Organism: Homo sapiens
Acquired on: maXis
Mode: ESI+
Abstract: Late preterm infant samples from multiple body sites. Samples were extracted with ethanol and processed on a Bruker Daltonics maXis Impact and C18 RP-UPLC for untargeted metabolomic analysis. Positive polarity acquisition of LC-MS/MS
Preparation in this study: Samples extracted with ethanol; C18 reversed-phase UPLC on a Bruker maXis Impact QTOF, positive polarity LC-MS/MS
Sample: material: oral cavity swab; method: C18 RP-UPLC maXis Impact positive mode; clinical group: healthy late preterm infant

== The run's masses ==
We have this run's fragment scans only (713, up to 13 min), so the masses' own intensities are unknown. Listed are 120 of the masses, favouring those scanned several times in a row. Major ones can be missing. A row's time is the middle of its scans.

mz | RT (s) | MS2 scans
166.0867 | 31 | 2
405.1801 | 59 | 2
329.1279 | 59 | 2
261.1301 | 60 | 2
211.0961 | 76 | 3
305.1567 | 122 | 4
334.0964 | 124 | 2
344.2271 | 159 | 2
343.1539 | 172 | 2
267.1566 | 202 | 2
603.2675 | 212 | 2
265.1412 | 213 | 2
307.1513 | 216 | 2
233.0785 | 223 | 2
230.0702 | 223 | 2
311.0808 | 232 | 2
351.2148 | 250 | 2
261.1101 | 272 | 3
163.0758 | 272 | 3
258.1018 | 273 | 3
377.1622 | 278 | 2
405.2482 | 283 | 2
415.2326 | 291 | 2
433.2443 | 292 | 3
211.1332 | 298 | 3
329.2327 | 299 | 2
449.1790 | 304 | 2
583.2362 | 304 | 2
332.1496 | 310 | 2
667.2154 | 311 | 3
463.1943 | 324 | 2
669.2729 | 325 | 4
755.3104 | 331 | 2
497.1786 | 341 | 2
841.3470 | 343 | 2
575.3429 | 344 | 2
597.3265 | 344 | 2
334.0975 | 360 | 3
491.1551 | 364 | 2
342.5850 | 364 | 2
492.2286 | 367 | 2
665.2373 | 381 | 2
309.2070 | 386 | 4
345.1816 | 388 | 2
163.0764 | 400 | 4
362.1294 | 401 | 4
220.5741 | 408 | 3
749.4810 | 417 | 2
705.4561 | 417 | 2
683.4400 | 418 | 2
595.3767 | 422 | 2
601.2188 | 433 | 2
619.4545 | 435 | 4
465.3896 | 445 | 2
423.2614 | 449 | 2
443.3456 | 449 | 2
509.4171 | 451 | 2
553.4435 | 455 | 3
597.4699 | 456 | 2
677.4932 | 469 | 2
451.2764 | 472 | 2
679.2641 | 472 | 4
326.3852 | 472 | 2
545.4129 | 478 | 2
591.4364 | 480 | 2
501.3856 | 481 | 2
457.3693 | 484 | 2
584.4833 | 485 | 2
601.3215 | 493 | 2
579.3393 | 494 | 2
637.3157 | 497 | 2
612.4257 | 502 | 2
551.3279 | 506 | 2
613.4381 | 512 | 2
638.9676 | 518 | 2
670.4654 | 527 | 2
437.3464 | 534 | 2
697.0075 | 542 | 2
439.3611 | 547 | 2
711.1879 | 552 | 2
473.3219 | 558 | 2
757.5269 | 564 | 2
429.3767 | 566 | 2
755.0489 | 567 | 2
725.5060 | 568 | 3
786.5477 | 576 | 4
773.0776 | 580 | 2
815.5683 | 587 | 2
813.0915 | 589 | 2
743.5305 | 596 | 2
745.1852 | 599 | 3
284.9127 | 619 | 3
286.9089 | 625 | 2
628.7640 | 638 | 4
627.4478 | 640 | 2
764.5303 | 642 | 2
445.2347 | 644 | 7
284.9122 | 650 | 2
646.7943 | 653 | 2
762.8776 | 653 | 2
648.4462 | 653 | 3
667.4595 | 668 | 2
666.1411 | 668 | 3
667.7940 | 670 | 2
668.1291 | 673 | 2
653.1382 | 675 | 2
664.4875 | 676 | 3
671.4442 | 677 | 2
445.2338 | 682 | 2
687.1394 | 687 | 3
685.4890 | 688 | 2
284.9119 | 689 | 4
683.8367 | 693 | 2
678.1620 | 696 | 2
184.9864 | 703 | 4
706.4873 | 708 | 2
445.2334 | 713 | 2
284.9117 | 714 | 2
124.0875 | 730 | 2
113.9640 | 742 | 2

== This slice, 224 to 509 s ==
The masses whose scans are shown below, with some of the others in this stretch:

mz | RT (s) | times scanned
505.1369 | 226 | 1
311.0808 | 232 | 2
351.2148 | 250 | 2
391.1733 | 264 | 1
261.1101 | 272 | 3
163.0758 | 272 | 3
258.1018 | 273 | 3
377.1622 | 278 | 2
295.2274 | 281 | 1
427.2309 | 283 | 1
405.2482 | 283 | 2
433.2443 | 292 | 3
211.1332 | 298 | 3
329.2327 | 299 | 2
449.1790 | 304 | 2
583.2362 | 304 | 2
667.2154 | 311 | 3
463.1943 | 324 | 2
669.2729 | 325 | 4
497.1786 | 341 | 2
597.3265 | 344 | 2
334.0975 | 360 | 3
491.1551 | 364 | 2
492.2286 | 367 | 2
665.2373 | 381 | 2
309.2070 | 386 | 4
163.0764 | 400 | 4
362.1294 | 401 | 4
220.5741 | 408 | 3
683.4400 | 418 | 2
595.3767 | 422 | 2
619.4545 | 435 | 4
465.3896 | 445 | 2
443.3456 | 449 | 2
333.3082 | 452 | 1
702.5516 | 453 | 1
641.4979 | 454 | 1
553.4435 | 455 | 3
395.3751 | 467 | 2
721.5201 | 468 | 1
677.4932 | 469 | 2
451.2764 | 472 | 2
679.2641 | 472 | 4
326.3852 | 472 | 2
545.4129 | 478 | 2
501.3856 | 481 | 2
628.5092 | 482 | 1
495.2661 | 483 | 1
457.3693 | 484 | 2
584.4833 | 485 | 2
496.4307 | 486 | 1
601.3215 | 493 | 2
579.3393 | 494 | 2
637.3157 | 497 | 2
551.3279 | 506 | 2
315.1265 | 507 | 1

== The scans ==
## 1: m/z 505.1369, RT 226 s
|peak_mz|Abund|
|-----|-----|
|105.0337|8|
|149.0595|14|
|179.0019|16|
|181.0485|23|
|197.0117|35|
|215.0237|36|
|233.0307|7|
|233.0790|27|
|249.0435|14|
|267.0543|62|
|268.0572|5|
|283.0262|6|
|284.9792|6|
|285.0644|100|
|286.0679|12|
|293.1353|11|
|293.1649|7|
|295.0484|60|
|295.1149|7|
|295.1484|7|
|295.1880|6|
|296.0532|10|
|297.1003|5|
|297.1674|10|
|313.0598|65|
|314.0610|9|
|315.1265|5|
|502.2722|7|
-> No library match. Candidate ion formulas, none certain: C21H29O12S+ 0.36.

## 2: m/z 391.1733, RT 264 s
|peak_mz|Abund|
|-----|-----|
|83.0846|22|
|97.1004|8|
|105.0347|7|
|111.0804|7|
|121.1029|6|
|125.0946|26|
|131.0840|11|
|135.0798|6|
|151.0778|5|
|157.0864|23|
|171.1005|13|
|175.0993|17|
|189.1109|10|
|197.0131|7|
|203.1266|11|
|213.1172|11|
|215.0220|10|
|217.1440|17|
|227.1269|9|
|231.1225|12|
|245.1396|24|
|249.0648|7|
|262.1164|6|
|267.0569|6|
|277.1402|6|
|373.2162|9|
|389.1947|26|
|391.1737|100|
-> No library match. Formula: undetermined. Low-mass fragments fit 121.1029 C9H13+, 97.1004 C7H13+, 83.0846 C6H11+.

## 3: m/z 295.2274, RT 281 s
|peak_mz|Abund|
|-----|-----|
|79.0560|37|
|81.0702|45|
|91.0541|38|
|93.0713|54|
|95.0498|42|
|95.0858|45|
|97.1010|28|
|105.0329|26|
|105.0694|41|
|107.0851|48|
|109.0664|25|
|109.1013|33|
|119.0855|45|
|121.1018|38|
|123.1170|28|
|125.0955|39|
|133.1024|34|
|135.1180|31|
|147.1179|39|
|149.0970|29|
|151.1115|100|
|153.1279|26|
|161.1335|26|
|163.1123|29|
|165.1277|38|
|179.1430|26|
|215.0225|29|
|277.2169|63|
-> Tentatively the lipid FA 18:3;O (C18H30O3, [M+H]+).
Peak formulas, by exact mass:
  79.0560 = C6H7+
  81.0702 = C6H9+
  91.0541 = C7H7+
  93.0713 = C7H9+
  95.0498 = C6H7O+
  95.0858 = C7H11+
  97.1010 = C7H13+ loss of C11H18O3
  105.0329 = C7H5O+
  105.0694 = C8H9+ loss of C10H22O3
  107.0851 = C8H11+ loss of C10H20O3
  109.0664 = C7H9O+ loss of C11H22O2
  109.1013 = C8H13+ loss of C10H18O3
  119.0855 = C9H11+ loss of C9H20O3
  121.1018 = C9H13+ loss of C9H18O3
  123.1170 = C9H15+ loss of C9H16O3
  125.0955 = C8H13O+ loss of C10H18O2
  133.1024 = C10H13+ loss of C8H18O3
  135.1180 = C10H15+ loss of C8H16O3
  147.1179 = C11H15+ loss of C7H16O3
  149.0970 = C10H13O+ loss of C8H18O2
  151.1115 = C10H15O+ loss of C8H16O2
  153.1279 = C10H17O+ loss of C8H14O2
  161.1335 = C12H17+ loss of C6H14O3
  163.1123 = C11H15O+ loss of C7H16O2
  165.1277 = C11H17O+ loss of C7H14O2
  179.1430 = C12H19O+ loss of C6H12O2
  277.2169 = C18H29O2+ loss of H2O

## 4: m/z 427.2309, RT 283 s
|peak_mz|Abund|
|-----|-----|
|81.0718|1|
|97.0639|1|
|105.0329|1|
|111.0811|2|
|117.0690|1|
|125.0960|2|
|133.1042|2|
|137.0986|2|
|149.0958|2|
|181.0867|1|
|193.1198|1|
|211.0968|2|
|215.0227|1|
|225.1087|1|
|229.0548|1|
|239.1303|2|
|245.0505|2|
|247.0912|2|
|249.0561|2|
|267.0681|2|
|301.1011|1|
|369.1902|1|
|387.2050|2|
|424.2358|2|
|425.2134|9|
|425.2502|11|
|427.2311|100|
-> The ion is C20H36NaO8+. Another ion of the same compound would help confirm this.

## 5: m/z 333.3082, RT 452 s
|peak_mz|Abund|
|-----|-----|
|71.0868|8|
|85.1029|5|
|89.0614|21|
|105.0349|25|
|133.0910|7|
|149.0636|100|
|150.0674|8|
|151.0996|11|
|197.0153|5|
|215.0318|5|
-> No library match. Formula: undetermined. Low-mass fragments fit 89.0614 C4H9O2+, 71.0868 C5H11+. Often a marker: 89.0614 (polyethylene glycol unit); isomers are possible.

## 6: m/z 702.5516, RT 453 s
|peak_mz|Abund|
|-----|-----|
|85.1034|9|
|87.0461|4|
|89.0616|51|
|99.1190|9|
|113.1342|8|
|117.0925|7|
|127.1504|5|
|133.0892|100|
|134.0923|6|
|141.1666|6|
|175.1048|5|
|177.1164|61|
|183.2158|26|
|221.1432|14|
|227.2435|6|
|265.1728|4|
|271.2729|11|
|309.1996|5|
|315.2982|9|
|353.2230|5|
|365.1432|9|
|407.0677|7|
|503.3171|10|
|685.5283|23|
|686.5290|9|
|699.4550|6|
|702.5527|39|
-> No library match. Formula: undetermined. Precursor loses NH3 to 685.5283. Low-mass fragments fit 113.1342 C8H17+, 89.0616 C4H9O2+. Often a marker: 89.0616 (polyethylene glycol unit); isomers are possible.

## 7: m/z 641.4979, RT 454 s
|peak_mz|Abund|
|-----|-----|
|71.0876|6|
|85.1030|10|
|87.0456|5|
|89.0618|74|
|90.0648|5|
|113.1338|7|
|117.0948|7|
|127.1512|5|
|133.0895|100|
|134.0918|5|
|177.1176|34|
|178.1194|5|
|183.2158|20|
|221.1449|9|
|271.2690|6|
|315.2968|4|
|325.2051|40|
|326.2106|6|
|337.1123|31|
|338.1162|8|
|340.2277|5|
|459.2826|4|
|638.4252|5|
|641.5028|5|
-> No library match. Formula: undetermined. Low-mass fragments fit 113.1338 C8H17+, 85.1030 C6H13+.

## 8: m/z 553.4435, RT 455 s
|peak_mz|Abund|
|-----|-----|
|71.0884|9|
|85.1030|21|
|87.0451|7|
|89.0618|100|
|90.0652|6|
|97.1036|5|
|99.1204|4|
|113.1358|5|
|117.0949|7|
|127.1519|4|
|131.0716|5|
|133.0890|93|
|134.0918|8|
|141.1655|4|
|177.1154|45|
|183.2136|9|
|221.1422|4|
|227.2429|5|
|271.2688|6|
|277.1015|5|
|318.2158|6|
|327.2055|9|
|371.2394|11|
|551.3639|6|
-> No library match. Formula: undetermined. Low-mass fragments fit 87.0451 C4H7O2+, 85.1030 C6H13+.

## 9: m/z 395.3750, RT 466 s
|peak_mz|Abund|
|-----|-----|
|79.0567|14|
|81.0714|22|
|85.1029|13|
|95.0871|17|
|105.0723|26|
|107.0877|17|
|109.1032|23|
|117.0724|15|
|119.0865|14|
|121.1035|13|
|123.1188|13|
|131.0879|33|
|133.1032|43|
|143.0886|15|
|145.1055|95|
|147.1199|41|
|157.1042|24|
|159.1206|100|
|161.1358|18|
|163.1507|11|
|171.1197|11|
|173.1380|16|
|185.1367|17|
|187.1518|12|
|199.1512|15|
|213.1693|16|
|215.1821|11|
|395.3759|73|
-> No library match. Formula: undetermined. Low-mass fragments fit 95.0871 C7H11+, 85.1029 C6H13+, 81.0714 C6H9+.

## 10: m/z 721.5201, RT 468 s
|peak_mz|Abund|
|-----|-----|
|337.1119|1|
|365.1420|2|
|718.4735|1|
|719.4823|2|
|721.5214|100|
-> Best ion formula, uncertain: C40H74NaO9+. Another ion of the same compound would help confirm this.

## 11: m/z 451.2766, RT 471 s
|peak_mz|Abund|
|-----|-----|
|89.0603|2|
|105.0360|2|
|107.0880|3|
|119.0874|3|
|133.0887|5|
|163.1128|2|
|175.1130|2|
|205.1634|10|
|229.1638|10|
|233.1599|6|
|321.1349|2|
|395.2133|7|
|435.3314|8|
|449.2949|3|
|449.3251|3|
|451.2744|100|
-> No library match. Formula: undetermined. Precursor loses C4H8 to 395.2133. Low-mass fragments fit 89.0603 C4H9O2+. Often a marker: 89.0603 (polyethylene glycol unit); isomers are possible.

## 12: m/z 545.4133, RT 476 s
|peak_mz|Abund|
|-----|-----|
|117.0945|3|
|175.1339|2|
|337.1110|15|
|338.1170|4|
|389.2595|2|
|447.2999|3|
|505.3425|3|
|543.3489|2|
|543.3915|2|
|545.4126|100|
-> Best ion formula, uncertain: C32H58NaO5+. Another ion of the same compound would help confirm this.

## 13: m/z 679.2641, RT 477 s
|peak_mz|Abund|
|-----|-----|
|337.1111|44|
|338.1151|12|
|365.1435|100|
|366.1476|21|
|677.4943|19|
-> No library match. Candidate ion formulas, none certain: C33H43O15+ 0.32.

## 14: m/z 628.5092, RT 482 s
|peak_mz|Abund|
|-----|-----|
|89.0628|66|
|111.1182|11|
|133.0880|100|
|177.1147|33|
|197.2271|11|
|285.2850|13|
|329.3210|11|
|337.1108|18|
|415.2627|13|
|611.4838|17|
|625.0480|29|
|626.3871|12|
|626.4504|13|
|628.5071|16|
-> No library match. Formula: undetermined. Precursor loses NH3 to 611.4838. Low-mass fragments fit 111.1182 C8H15+.

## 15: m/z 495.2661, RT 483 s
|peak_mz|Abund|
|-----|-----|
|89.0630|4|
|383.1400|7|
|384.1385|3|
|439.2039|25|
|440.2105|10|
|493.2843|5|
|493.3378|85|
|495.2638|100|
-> The ion is C30H40O4P+. This scan alone may not settle the call.

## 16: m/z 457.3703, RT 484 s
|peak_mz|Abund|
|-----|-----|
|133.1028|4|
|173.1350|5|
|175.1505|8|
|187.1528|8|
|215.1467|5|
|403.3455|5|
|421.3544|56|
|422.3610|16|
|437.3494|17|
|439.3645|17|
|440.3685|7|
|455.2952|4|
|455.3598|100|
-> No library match. Candidate ion formulas, none certain: C27H53O3S+ 0.21.

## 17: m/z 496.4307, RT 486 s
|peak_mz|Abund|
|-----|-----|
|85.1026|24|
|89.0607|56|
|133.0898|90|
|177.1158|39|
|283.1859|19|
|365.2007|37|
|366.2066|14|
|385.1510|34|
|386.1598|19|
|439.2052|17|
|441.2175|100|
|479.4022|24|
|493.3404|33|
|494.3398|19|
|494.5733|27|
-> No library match. Formula: undetermined. Precursor loses NH3 to 479.4022. Low-mass fragments fit 89.0607 C4H9O2+, 85.1026 C6H13+. Often a marker: 89.0607 (polyethylene glycol unit); isomers are possible.

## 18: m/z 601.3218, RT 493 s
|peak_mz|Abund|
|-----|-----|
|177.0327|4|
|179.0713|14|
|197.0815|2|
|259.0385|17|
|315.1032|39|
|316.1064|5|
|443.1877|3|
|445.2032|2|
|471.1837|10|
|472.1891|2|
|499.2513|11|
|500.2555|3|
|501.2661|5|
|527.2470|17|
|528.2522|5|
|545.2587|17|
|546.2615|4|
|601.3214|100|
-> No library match. Candidate ion formulas, none certain: C30H49O12+ 0.34. Precursor loses C4H8 to 545.2587.

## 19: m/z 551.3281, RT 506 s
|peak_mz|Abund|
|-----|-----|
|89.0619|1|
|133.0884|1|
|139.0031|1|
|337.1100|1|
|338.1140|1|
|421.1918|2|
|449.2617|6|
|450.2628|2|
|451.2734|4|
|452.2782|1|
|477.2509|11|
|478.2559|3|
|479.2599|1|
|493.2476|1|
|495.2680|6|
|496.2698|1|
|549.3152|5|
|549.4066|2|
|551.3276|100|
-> Ion C33H44FN2O4+, likely [M+H]+ of C33H43FN2O4; structure open. This scan alone may not settle the call.
Peak formulas, by exact mass:
  421.1918 = C25H26FN2O3+ loss of C8H18O
  477.2509 = C29H34FN2O3+ loss of C4H10O
  493.2476 = C29H34FN2O4+ loss of C4H10
  495.2680 = C29H36FN2O4+ loss of C4H8
  551.3276 = C33H44FN2O4+ (precursor)
Ranked candidates for C33H43FN2O4 [M+H]+:
  Cc1nc2c(cc(C3CCC(C)(C)CC3)n2C)c(-c2cc(F)c3c(c2C)CCCO3)c1C(OC(C)(C)C)C(=O)O, p=0.27
  none of these, p=0.73

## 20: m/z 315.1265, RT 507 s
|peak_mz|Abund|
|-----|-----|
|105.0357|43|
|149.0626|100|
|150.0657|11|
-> Best ion formula, uncertain: C18H19O5+. Some main peaks are unassigned, so the spectrum may be mixed.

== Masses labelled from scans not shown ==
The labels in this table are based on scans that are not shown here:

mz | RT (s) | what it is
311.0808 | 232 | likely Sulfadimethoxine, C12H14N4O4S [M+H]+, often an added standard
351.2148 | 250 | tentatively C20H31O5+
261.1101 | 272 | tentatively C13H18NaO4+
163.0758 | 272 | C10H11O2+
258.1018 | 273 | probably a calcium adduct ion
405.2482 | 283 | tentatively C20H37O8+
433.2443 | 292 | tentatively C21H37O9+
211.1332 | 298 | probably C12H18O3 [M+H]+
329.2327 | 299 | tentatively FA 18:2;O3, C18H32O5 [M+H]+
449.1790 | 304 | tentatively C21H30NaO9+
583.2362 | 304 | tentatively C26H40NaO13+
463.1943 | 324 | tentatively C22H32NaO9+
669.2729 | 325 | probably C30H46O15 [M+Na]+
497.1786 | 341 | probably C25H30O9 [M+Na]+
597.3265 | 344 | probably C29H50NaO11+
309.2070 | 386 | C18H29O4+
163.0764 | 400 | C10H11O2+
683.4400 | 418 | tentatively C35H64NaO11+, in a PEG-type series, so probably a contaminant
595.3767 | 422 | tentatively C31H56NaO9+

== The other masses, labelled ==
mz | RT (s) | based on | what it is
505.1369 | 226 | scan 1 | not assigned
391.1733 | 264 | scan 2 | not assigned
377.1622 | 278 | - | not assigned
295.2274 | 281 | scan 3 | tentatively FA 18:3;O, C18H30O3 [M+H]+
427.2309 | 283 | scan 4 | probably C20H36NaO8+
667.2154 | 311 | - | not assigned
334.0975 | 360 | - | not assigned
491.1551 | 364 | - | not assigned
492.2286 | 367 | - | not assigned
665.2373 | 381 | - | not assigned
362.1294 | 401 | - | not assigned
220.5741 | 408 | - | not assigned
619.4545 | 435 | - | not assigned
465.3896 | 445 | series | probably a PEG-type polymer or detergent, one of a series with steps of C2H4O
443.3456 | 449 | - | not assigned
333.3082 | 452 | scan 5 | not assigned
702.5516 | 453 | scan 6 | not assigned
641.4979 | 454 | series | probably a PEG-type polymer or detergent, one of a series with steps of C2H4O
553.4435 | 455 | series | probably a PEG-type polymer or detergent, one of a series with steps of C2H4O
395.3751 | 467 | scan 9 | not assigned
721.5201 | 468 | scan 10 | tentatively C40H74NaO9+, in a PEG-type series, so probably a contaminant
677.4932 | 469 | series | probably a PEG-type polymer or detergent, one of a series with steps of C2H4O
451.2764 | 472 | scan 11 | not assigned
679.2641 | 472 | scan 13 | not assigned
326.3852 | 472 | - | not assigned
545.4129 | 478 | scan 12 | tentatively C32H58NaO5+, in a PEG-type series, so probably a contaminant
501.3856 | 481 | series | probably a PEG-type polymer or detergent, one of a series with steps of C2H4O
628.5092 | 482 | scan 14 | not assigned
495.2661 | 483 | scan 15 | probably C30H40O4P+
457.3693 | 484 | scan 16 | not assigned
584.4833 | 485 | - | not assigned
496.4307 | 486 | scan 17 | not assigned
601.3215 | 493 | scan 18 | not assigned
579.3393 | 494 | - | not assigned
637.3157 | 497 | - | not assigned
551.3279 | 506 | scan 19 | probably C33H43FN2O4 [M+H]+
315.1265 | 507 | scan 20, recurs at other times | tentatively C18H19O5+ (the spectrum may be mixed) (perhaps background, or a peak's tail)